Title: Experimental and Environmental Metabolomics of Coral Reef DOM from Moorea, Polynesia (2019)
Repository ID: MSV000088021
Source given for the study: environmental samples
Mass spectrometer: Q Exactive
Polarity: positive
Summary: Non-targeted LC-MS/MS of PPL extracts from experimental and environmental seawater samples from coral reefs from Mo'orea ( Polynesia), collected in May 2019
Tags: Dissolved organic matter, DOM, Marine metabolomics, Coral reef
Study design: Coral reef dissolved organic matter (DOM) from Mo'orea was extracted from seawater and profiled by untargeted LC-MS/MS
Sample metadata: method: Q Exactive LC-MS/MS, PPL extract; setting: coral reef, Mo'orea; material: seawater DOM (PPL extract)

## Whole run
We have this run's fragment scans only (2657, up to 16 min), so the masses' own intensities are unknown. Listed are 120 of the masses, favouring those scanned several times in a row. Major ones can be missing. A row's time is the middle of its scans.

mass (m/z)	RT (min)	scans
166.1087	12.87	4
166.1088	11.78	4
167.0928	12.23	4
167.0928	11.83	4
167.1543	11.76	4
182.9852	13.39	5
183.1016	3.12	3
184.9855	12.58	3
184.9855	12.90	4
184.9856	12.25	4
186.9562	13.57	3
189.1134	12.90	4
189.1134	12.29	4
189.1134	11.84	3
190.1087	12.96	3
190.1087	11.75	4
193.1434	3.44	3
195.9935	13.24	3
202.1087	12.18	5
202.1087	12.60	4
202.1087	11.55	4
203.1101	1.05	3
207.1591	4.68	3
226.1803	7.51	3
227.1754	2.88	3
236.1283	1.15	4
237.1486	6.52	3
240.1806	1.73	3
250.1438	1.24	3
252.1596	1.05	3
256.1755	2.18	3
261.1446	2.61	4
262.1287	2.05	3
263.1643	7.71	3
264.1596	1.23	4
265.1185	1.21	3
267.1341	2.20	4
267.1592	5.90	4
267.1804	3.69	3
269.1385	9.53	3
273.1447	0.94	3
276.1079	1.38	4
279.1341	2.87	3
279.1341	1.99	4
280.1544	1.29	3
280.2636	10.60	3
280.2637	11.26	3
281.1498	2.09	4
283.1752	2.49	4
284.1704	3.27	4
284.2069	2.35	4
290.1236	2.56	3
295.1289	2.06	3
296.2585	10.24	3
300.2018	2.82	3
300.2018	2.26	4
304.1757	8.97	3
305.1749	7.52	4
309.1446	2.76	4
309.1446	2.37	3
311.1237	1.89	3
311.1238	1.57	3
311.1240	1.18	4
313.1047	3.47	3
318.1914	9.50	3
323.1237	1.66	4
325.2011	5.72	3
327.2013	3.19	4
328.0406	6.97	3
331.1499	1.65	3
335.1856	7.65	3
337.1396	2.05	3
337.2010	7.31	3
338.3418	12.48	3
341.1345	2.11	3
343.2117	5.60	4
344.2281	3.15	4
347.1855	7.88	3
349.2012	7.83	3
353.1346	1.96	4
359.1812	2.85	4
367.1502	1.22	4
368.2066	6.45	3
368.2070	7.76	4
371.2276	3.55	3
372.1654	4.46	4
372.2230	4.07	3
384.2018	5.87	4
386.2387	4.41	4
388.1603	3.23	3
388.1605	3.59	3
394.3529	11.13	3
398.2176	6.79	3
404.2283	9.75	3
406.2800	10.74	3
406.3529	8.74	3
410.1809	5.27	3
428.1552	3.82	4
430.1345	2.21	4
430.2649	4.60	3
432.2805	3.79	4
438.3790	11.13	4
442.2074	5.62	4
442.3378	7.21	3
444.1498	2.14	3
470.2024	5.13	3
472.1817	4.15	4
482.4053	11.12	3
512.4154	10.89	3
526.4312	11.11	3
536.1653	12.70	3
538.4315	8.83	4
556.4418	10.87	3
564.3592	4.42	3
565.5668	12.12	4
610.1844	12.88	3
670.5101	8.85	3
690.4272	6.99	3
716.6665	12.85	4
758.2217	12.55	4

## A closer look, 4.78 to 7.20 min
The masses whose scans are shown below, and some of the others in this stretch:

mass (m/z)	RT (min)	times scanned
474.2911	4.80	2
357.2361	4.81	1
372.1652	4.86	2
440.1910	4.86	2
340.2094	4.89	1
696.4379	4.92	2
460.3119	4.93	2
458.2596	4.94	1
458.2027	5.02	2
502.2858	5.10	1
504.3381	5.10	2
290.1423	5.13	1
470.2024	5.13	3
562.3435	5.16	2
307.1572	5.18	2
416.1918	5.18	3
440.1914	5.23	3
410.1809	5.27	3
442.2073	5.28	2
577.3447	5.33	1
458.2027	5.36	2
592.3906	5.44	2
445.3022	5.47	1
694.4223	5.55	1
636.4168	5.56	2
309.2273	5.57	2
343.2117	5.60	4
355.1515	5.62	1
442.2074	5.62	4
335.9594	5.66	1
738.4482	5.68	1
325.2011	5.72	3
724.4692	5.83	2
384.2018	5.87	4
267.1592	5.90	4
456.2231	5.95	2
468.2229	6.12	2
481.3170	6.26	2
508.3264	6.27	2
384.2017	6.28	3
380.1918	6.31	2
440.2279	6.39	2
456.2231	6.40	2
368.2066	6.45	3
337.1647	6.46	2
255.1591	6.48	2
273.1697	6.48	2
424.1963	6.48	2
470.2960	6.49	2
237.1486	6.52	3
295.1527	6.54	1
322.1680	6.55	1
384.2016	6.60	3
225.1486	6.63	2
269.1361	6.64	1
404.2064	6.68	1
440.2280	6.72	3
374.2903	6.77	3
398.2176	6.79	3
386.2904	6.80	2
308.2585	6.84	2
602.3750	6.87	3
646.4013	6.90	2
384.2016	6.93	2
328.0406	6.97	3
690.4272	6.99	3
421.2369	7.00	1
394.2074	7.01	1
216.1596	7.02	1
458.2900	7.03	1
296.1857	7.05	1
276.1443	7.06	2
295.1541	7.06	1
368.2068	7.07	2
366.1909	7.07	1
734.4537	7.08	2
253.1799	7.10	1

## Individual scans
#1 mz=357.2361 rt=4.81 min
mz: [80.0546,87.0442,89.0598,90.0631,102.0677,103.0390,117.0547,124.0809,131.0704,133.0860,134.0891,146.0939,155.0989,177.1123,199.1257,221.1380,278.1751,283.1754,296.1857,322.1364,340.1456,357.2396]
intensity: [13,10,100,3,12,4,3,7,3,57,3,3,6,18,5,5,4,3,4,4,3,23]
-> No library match. Formula: undetermined. Fragments with one fitting formula: 133.0860 C6H13O3+, 89.0598 C4H9O2+, 87.0442 C4H7O2+.

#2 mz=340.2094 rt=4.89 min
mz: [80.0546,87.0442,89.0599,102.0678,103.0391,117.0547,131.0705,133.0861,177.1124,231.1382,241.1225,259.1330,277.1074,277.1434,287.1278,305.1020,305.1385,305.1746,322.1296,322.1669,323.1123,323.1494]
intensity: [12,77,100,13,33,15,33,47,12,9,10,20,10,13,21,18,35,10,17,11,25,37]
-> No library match. Formula: undetermined. Fragments with one fitting formula: 133.0861 C6H13O3+, 131.0705 C6H11O3+, 117.0547 C5H9O3+, 103.0391 C4H7O3+, 89.0599 C4H9O2+, 87.0442 C4H7O2+.

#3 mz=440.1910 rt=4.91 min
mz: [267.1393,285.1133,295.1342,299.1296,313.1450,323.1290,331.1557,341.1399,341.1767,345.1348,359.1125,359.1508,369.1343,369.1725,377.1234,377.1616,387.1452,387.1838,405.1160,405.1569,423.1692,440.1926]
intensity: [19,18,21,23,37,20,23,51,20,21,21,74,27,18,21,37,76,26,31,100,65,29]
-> C21H30NO9+; most likely C21H26O9 as [M+NH4]+. No structure assigned.

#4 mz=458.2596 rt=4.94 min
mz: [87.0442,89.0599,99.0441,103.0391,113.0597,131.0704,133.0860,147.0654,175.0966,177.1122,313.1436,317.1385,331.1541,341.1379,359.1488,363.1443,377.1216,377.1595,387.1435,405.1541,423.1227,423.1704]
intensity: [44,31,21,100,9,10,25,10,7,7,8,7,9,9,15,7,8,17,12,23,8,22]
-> C19H40NO11+; most likely C19H36O11 as [M+NH4]+. No structure assigned. Estimated probability 0.98.
Peak formulas, by exact mass:
  177.1122 C8H17O4+
  175.0966 C8H15O4+
  147.0654 C6H11O4+
  133.0860 C6H13O3+
  131.0704 C6H11O3+
  113.0597 C6H9O2+
  103.0391 C4H7O3+
  99.0441 C5H7O2+
  89.0599 C4H9O2+
  87.0442 C4H7O2+

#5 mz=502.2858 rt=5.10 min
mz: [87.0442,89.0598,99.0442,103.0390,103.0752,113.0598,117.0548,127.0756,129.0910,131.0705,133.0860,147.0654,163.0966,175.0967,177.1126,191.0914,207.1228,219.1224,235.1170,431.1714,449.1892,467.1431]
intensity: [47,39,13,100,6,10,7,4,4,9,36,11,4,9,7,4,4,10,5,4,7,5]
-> C21H44NO12+; most likely C21H40O12 as [M+NH4]+. No structure assigned. Estimated probability 0.93.
Peak formulas, by exact mass:
  235.1170 C10H19O6+
  219.1224 C10H19O5+
  207.1228 C9H19O5+
  191.0914 C8H15O5+
  177.1126 C8H17O4+
  175.0967 C8H15O4+
  147.0654 C6H11O4+
  133.0860 C6H13O3+
  131.0705 C6H11O3+
  129.0910 C7H13O2+
  127.0756 C7H11O2+
  117.0548 C5H9O3+
  113.0598 C6H9O2+
  103.0752 C5H11O2+
  103.0390 C4H7O3+
  99.0442 C5H7O2+
  89.0598 C4H9O2+
  87.0442 C4H7O2+

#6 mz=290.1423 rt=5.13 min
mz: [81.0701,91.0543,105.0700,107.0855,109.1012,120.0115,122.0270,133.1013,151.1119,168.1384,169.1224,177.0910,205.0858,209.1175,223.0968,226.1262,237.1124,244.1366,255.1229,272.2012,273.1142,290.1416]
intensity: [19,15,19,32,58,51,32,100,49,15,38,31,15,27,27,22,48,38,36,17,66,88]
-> Tentative composition C13H24NO4S+. Estimated probability 0.58.
Peak formulas, by exact mass:
  290.1416 C13H24NO4S+ (precursor)
  244.1366 C12H22NO2S+ (CH2O2 lost)
  226.1262 C12H20NOS+ (CH2O2 + H2O lost)
  209.1175 C12H17O3+
  177.0910 C11H13O2+
  169.1224 C10H17O2+
  168.1384 C10H18NO+
  151.1119 C10H15O+
  133.1013 C10H13+
  122.0270 C3H8NO2S+
  120.0115 C3H6NO2S+
  109.1012 C8H13+
  107.0855 C8H11+
  105.0700 C8H9+
  91.0543 C7H7+
  81.0701 C6H9+

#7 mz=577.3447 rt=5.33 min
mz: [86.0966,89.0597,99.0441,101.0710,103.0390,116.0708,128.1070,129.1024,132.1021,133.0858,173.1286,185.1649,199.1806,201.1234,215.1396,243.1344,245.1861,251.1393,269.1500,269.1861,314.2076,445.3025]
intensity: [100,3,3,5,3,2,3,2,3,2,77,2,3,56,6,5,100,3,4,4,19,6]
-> C26H49N4O10+; most likely C26H48N4O10 as [M+H]+. No structure assigned. Estimated probability 0.94.
Peak formulas, by exact mass:
  445.3025 C21H41N4O6+
  314.2076 C15H28N3O4+
  269.1500 C13H21N2O4+
  245.1861 C12H25N2O3+
  243.1344 C11H19N2O4+
  215.1396 C10H19N2O3+
  201.1234 C9H17N2O3+
  173.1286 C8H17N2O2+
  101.0710 C4H9N2O+
  86.0966 C5H12N+

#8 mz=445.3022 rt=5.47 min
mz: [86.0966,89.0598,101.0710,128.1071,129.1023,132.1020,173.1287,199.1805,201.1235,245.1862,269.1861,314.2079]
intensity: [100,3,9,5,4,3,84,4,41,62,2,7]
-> C21H41N4O6+; most likely C21H40N4O6 as [M+H]+. No structure assigned. Estimated probability 0.99.
Peak formulas, by exact mass:
  314.2079 C15H28N3O4+
  245.1862 C12H25N2O3+
  201.1235 C9H17N2O3+
  199.1805 C11H23N2O+
  173.1287 C8H17N2O2+
  128.1071 C7H14NO+
  101.0710 C4H9N2O+
  86.0966 C5H12N+

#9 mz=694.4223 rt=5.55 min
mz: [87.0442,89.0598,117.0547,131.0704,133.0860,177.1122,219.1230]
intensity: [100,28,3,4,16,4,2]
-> C30H64NO16+; most likely C30H60O16 as [M+NH4]+. No structure assigned. Estimated probability 0.98.
Ranked candidates for C30H60O16 [M+NH4]+:
  CC(=O)OCCOCCOCCOCCOCCOCCOCCOCCOCCOCCOCCOCCOCCOCCO (in silico): 18%
  other: 82%
Peak formulas, by exact mass:
  133.0860 C6H13O3+
  131.0704 C6H11O3+
  89.0598 C4H9O2+
  87.0442 C4H7O2+

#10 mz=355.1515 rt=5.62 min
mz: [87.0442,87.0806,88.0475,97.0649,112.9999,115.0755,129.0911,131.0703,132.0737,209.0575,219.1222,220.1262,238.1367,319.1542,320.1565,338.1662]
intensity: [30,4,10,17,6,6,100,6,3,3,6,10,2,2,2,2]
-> Tentative composition C16H28KO6+. Another ion of the same compound would help confirm this. Estimated probability 0.55.
Peak formulas, by exact mass:
  219.1222 C10H19O5+
  131.0703 C6H11O3+
  129.0911 C7H13O2+
  115.0755 C6H11O2+
  112.9999 C3H6KO2+
  97.0649 C6H9O+
  87.0806 C5H11O+
  87.0442 C4H7O2+

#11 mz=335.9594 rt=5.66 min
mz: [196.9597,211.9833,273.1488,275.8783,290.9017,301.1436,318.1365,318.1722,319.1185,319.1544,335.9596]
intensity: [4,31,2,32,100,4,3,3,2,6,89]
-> Ion formula C11H16Br2NO+; adduct and structure open. Estimated probability 0.97.
Peak formulas, by exact mass:
  335.9596 C11H16Br2NO+ (precursor)
  290.9017 C9H9Br2O+ (C2H7N lost)
  275.8783 C8H6Br2O+•
  211.9833 C9H9BrO+•

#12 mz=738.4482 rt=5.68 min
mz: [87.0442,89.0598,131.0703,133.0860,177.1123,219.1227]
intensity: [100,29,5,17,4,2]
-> C32H68NO17+; most likely C32H64O17 as [M+NH4]+. No structure assigned. Estimated probability 0.96. Class: Organooxygen compounds.
Ranked candidates for C32H64O17 [M+NH4]+:
  CC(=O)OCCOCCOCCOCCOCCOCCOCCOCCOCCOCCOCCOCCOCCOCCOCCO: 44%
  other: 56%
Peak formulas, by exact mass:
  133.0860 C6H13O3+
  131.0703 C6H11O3+
  89.0598 C4H9O2+
  87.0442 C4H7O2+

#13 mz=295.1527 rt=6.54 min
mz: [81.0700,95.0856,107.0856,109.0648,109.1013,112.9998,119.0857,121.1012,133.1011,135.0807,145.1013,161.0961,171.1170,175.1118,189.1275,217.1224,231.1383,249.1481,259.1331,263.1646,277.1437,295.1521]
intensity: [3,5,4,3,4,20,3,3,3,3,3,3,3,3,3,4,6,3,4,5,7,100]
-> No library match. Formula: undetermined. Losses from the precursor: CH2O2 to 249.1481. Fragments with one fitting formula: 171.1170 C13H15+, 145.1013 C11H13+, 135.0807 C9H11O+, 133.1011 C10H13+, 121.1012 C9H13+, 119.0857 C9H11+, 109.1013 C8H13+, 109.0648 C7H9O+, 107.0856 C8H11+, 95.0856 C7H11+, 81.0700 C6H9+.

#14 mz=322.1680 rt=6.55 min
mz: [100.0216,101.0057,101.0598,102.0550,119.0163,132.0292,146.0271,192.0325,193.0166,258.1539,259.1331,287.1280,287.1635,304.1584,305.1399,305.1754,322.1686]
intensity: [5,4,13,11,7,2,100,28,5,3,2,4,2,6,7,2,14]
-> Tentative composition C14H28NO5S+. Estimated probability 0.58.
Peak formulas, by exact mass:
  322.1686 C14H28NO5S+ (precursor)
  304.1584 C14H26NO4S+ (H2O lost)
  193.0166 C6H9O5S+
  192.0325 C6H10NO4S+
  146.0271 C5H8NO2S+
  119.0163 C4H7O2S+
  102.0550 C4H8NO2+
  101.0598 C5H9O2+
  101.0057 C4H5OS+
  100.0216 C4H6NS+

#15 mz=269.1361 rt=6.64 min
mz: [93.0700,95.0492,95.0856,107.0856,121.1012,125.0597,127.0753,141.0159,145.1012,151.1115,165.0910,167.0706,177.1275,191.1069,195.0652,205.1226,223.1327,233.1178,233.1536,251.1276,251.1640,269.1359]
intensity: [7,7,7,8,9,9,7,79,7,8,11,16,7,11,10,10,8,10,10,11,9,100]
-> C12H22NaO5+; most likely C12H22O5 as [M+Na]+. No structure assigned. Another ion of the same compound would help confirm this. Estimated probability 0.92.
Peak formulas, by exact mass:
  269.1359 C12H22NaO5+ (precursor)
  191.1069 C12H15O2+
  177.1275 C12H17O+
  167.0706 C9H11O3+
  165.0910 C10H13O2+
  151.1115 C10H15O+
  145.1012 C11H13+
  141.0159 C4H6NaO4+
  127.0753 C7H11O2+
  125.0597 C7H9O2+
  121.1012 C9H13+
  107.0856 C8H11+
  95.0856 C7H11+
  95.0492 C6H7O+
  93.0700 C7H9+

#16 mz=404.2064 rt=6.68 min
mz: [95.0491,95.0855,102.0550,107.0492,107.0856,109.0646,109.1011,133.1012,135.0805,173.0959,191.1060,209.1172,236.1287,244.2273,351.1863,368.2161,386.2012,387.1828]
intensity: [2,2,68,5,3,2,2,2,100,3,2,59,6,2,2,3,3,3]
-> C22H30NO6+; most likely C22H29NO6 as [M+H]+. No structure assigned. Estimated probability 0.94.
Peak formulas, by exact mass:
  236.1287 C13H18NO3+
  209.1172 C12H17O3+
  135.0805 C9H11O+
  107.0492 C7H7O+
  102.0550 C4H8NO2+

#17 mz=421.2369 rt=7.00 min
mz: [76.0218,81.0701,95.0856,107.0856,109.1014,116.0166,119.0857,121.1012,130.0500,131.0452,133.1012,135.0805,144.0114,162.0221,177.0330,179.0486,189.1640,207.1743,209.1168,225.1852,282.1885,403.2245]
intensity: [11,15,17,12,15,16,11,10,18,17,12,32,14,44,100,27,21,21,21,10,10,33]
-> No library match. Formula: undetermined. Fragments with one fitting formula: 135.0805 C9H11O+, 133.1012 C10H13+, 130.0500 C5H8NO3+, 121.1012 C9H13+, 119.0857 C9H11+, 109.1014 C8H13+, 107.0856 C8H11+, 95.0856 C7H11+, 81.0701 C6H9+.

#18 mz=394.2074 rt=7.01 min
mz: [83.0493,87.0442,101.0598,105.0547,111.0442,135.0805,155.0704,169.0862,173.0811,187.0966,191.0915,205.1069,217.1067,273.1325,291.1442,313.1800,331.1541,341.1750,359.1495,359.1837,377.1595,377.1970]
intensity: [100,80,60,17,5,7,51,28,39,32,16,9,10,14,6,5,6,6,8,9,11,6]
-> C17H32NO9+; most likely C17H28O9 as [M+NH4]+. No structure assigned. Estimated probability 0.99. Class: Carboxylic acids and derivatives.
Ranked candidates for C17H28O9 [M+NH4]+:
  CCC(O)CC(=O)OC(C)CC(=O)OC(C)CC(=O)OC(C)CC(=O)O (in silico): 9%
  COC(=O)CC(C)OC(=O)CC(C)OC(=O)CC(C)OC(=O)CC(C)O (in silico): 3%
  other: 88%
Peak formulas, by exact mass:
  291.1442 C13H23O7+
  273.1325 C13H21O6+
  217.1067 C10H17O5+
  205.1069 C9H17O5+
  191.0915 C8H15O5+
  187.0966 C9H15O4+
  173.0811 C8H13O4+
  169.0862 C9H13O3+
  155.0704 C8H11O3+
  135.0805 C9H11O+
  111.0442 C6H7O2+
  105.0547 C4H9O3+
  101.0598 C5H9O2+
  87.0442 C4H7O2+
  83.0493 C5H7O+

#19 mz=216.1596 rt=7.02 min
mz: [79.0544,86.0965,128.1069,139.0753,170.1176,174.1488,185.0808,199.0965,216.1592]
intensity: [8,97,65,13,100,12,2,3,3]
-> Ethyl 3-(N-butylacetamido)propionate, CCCCN(CCC(=O)OCC)C(C)=O; C11H21NO3, [M+H]+. No standard was run. Estimated probability 0.96. Class: Carboxylic acids and derivatives.
Ranked candidates for C11H21NO3 [M+H]+:
  Ethyl 3-(N-butylacetamido)propionate, CCCCN(CCC(=O)OCC)C(C)=O: 96%
  other: 4%
Peak formulas, by exact mass:
  216.1592 C11H22NO3+ (precursor)
  174.1488 C9H20NO2+ (C2H2O lost)
  170.1176 C9H16NO2+ (C2H6O lost)
  139.0753 C8H11O2+
  128.1069 C7H14NO+ from *CN(CCCC)C(C)=O
  86.0965 C5H12N+
  79.0544 C6H7+

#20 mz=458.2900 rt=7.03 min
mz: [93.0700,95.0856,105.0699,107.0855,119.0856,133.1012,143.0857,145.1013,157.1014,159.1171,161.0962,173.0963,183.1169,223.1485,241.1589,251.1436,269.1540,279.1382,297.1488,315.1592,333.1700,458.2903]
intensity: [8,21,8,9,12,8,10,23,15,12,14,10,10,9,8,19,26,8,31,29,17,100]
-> Ion formula C27H40NO5+; adduct and structure open. Estimated probability 0.97.
Peak formulas, by exact mass:
  458.2903 C27H40NO5+ (precursor)
  333.1700 C19H25O5+
  315.1592 C19H23O4+
  297.1488 C19H21O3+
  269.1540 C18H21O2+
  251.1436 C18H19O+
  241.1589 C17H21O+
  223.1485 C17H19+
  183.1169 C14H15+
  173.0963 C12H13O+
  161.0962 C11H13O+
  159.1171 C12H15+
  157.1014 C12H13+
  145.1013 C11H13+
  143.0857 C11H11+
  133.1012 C10H13+
  119.0856 C9H11+
  107.0855 C8H11+
  105.0699 C8H9+
  95.0856 C7H11+
  93.0700 C7H9+

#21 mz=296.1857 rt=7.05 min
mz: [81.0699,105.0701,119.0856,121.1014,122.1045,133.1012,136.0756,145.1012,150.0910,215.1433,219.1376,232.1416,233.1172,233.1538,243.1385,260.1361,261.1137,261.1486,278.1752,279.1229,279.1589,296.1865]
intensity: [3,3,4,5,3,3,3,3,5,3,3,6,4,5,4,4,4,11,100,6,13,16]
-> Ion formula C16H26NO4+; adduct and structure open. Estimated probability 1.00.
Peak formulas, by exact mass:
  296.1865 C16H26NO4+ (precursor)
  279.1589 C16H23O4+ (NH3 lost)
  278.1752 C16H24NO3+ (H2O lost)
  261.1486 C16H21O3+ (H2O + NH3 lost)
  243.1385 C16H19O2+ (2 H2O + NH3 lost)
  233.1538 C15H21O2+ (CH5NO2 lost)
  150.0910 C9H12NO+
  121.1014 C9H13+
  119.0856 C9H11+

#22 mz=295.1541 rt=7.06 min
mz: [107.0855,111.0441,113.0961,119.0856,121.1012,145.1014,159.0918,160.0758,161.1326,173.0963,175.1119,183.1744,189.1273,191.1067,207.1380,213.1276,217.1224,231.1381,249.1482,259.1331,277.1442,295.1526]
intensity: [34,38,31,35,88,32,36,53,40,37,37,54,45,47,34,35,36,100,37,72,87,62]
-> Ion formula C16H23O5+; adduct and structure open. Estimated probability 1.00.
Peak formulas, by exact mass:
  295.1526 C16H23O5+ (precursor)
  277.1442 C16H21O4+ (H2O lost)
  259.1331 C16H19O3+ (2 H2O lost)
  249.1482 C15H21O3+ (CH2O2 lost)
  231.1381 C15H19O2+ (CH2O2 + H2O lost)
  217.1224 C14H17O2+ (C2H6O3 lost)
  213.1276 C15H17O+
  207.1380 C13H19O2+ (C3H4O3 lost)
  191.1067 C12H15O2+
  189.1273 C13H17O+
  175.1119 C12H15O+
  173.0963 C12H13O+
  161.1326 C12H17+
  145.1014 C11H13+
  121.1012 C9H13+
  119.0856 C9H11+
  113.0961 C7H13O+
  111.0441 C6H7O2+
  107.0855 C8H11+

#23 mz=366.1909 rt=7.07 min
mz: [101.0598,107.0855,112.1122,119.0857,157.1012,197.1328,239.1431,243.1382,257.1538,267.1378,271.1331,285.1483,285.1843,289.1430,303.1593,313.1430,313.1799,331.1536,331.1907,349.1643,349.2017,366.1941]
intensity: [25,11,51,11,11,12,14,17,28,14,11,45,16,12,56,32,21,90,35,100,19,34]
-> Ion formula C19H28NO6+; adduct and structure open. Estimated probability 1.00.
Peak formulas, by exact mass:
  366.1941 C19H28NO6+ (precursor)
  349.1643 C19H25O6+ (NH3 lost)
  331.1536 C19H23O5+ (H2O + NH3 lost)
  313.1430 C19H21O4+ (2 H2O + NH3 lost)
  303.1593 C18H23O4+ (CH5NO2 lost)
  289.1430 C17H21O4+ (C2H7NO2 lost)
  285.1483 C18H21O3+
  271.1331 C17H19O3+
  267.1378 C18H19O2+
  257.1538 C17H21O2+
  243.1382 C16H19O2+
  239.1431 C17H19O+
  197.1328 C15H17+
  157.1012 C12H13+
  119.0857 C9H11+
  107.0855 C8H11+
  101.0598 C5H9O2+

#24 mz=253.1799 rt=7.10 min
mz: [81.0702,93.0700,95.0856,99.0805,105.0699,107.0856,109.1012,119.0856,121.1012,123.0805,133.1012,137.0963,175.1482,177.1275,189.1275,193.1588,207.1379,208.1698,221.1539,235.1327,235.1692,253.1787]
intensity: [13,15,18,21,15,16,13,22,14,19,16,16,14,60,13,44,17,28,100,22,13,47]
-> C15H25O3+; most likely C15H24O3 as [M+H]+. No structure assigned. Estimated probability 0.89.
Peak formulas, by exact mass:
  253.1787 C15H25O3+ (precursor)
  235.1692 C15H23O2+ (H2O lost)
  221.1539 C14H21O2+ (CH4O lost)
  207.1379 C13H19O2+ (C2H6O lost)
  193.1588 C13H21O+ (C2H4O2 lost)
  189.1275 C13H17O+
  177.1275 C12H17O+ (C3H8O2 lost)
  175.1482 C13H19+ (C2H6O3 lost)
  137.0963 C9H13O+
  133.1012 C10H13+
  123.0805 C8H11O+
  121.1012 C9H13+
  119.0856 C9H11+
  109.1012 C8H13+
  107.0856 C8H11+
  105.0699 C8H9+
  99.0805 C6H11O+
  95.0856 C7H11+
  93.0700 C7H9+
  81.0702 C6H9+

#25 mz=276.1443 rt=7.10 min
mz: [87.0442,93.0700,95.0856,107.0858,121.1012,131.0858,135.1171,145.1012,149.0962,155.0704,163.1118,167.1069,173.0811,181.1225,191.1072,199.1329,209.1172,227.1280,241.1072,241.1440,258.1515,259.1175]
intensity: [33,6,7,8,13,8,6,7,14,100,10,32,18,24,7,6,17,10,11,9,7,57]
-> Ion formula C12H22NO6+; adduct and structure open. Estimated probability 0.98.
Peak formulas, by exact mass:
  259.1175 C12H19O6+ (NH3 lost)
  241.1072 C12H17O5+ (H2O + NH3 lost)
  199.1329 C11H19O3+ (CH3NO3 lost)
  181.1225 C11H17O2+ (CH5NO4 lost)
  173.0811 C8H13O4+
  167.1069 C10H15O2+
  163.1118 C11H15O+
  155.0704 C8H11O3+
  149.0962 C10H13O+
  145.1012 C11H13+
  135.1171 C10H15+
  131.0858 C10H11+
  121.1012 C9H13+
  107.0858 C8H11+
  95.0856 C7H11+
  93.0700 C7H9+
  87.0442 C4H7O2+

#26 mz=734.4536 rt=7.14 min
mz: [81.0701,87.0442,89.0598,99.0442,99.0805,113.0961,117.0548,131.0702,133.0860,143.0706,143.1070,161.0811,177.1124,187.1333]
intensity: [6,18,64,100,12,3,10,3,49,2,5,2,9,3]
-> C33H68NO16+; most likely C33H64O16 as [M+NH4]+. No structure assigned. Estimated probability 0.97.
Peak formulas, by exact mass:
  177.1124 C8H17O4+
  143.1070 C8H15O2+
  133.0860 C6H13O3+
  117.0548 C5H9O3+
  99.0805 C6H11O+
  99.0442 C5H7O2+
  89.0598 C4H9O2+
  87.0442 C4H7O2+
  81.0701 C6H9+

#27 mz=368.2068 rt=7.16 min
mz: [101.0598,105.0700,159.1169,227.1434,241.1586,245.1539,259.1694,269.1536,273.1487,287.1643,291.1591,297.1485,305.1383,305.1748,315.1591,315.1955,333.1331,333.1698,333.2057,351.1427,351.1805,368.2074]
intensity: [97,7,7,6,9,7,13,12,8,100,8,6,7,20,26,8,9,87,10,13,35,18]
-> C19H30NO6+; most likely C19H26O6 as [M+NH4]+. No structure assigned. Estimated probability 0.98.
Peak formulas, by exact mass:
  368.2074 C19H30NO6+ (precursor)
  351.1805 C19H27O6+ (NH3 lost)
  333.1698 C19H25O5+ (H2O + NH3 lost)
  315.1591 C19H23O4+ (2 H2O + NH3 lost)
  305.1748 C18H25O4+ (CH5NO2 lost)
  305.1383 C17H21O5+
  297.1485 C19H21O3+
  291.1591 C17H23O4+ (C2H7NO2 lost)
  287.1643 C18H23O3+
  273.1487 C17H21O3+
  269.1536 C18H21O2+
  259.1694 C17H23O2+
  245.1539 C16H21O2+
  241.1586 C17H21O+
  227.1434 C16H19O+
  159.1169 C12H15+
  105.0700 C8H9+
  101.0598 C5H9O2+

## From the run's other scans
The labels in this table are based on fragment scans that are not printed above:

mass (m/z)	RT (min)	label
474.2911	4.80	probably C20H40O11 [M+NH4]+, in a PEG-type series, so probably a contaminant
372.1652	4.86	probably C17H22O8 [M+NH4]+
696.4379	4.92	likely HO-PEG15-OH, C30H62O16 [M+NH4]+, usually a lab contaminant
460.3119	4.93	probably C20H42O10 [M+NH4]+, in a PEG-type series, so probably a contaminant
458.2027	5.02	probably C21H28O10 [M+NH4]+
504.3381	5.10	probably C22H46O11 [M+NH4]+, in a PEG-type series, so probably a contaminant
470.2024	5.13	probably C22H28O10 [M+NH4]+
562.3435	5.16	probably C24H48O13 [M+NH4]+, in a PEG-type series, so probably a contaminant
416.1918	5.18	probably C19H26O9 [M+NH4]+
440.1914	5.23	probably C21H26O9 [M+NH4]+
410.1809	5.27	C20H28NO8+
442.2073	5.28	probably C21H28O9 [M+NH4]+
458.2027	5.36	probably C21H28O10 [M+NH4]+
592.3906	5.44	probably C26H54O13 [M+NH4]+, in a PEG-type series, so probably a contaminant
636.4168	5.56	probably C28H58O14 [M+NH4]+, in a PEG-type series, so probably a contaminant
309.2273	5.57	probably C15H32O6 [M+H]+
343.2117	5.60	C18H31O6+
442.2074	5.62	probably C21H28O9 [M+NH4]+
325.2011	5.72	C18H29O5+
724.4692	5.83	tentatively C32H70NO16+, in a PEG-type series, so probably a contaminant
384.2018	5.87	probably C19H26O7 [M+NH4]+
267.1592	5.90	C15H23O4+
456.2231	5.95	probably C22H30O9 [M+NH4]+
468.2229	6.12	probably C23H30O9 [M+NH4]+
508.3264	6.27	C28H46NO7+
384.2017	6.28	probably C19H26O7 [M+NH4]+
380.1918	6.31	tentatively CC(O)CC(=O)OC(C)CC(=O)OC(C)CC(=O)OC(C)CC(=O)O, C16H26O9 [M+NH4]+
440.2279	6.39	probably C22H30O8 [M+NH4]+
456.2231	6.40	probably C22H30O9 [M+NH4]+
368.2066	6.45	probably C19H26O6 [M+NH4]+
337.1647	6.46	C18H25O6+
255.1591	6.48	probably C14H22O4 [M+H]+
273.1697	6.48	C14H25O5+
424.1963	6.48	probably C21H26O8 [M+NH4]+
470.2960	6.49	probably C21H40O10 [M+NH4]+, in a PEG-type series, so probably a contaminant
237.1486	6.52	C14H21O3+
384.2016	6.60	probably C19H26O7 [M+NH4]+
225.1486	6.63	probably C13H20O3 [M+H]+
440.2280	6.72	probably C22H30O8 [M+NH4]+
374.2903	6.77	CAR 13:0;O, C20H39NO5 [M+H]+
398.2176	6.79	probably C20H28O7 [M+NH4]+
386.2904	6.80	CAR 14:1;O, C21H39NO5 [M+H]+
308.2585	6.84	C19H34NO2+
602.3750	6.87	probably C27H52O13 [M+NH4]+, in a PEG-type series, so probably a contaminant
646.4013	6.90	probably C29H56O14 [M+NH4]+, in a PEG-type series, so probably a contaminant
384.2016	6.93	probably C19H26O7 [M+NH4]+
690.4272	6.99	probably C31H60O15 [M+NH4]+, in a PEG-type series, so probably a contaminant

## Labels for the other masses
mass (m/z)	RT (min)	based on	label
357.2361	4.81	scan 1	no label
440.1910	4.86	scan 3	probably C21H26O9 [M+NH4]+
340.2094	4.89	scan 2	no label
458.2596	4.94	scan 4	probably C19H36O11 [M+NH4]+
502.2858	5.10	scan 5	probably C21H40O12 [M+NH4]+
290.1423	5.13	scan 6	tentatively C13H24NO4S+
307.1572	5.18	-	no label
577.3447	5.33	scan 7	probably C26H48N4O10 [M+H]+
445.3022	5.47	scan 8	probably C21H40N4O6 [M+H]+
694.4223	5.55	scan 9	probably C30H60O16 [M+NH4]+, in a PEG-type series, so probably a contaminant
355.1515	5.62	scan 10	tentatively C16H28KO6+
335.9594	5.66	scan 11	C11H16Br2NO+
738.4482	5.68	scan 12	probably C32H64O17 [M+NH4]+, in a PEG-type series, so probably a contaminant
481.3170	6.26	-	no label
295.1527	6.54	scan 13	no label
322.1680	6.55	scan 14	tentatively C14H28NO5S+
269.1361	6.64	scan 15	probably C12H22O5 [M+Na]+
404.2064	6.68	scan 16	probably C22H29NO6 [M+H]+
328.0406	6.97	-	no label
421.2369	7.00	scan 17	no label
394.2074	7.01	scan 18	probably C17H28O9 [M+NH4]+
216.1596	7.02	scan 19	Ethyl 3-(N-butylacetamido)propionate, C11H21NO3 [M+H]+
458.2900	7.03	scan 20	C27H40NO5+
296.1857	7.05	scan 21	C16H26NO4+
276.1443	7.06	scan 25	C12H22NO6+
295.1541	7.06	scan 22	C16H23O5+
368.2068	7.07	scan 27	probably C19H26O6 [M+NH4]+
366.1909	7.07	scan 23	C19H28NO6+
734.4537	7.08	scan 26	probably C33H64O16 [M+NH4]+, in a PEG-type series, so probably a contaminant
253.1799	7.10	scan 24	probably C15H24O3 [M+H]+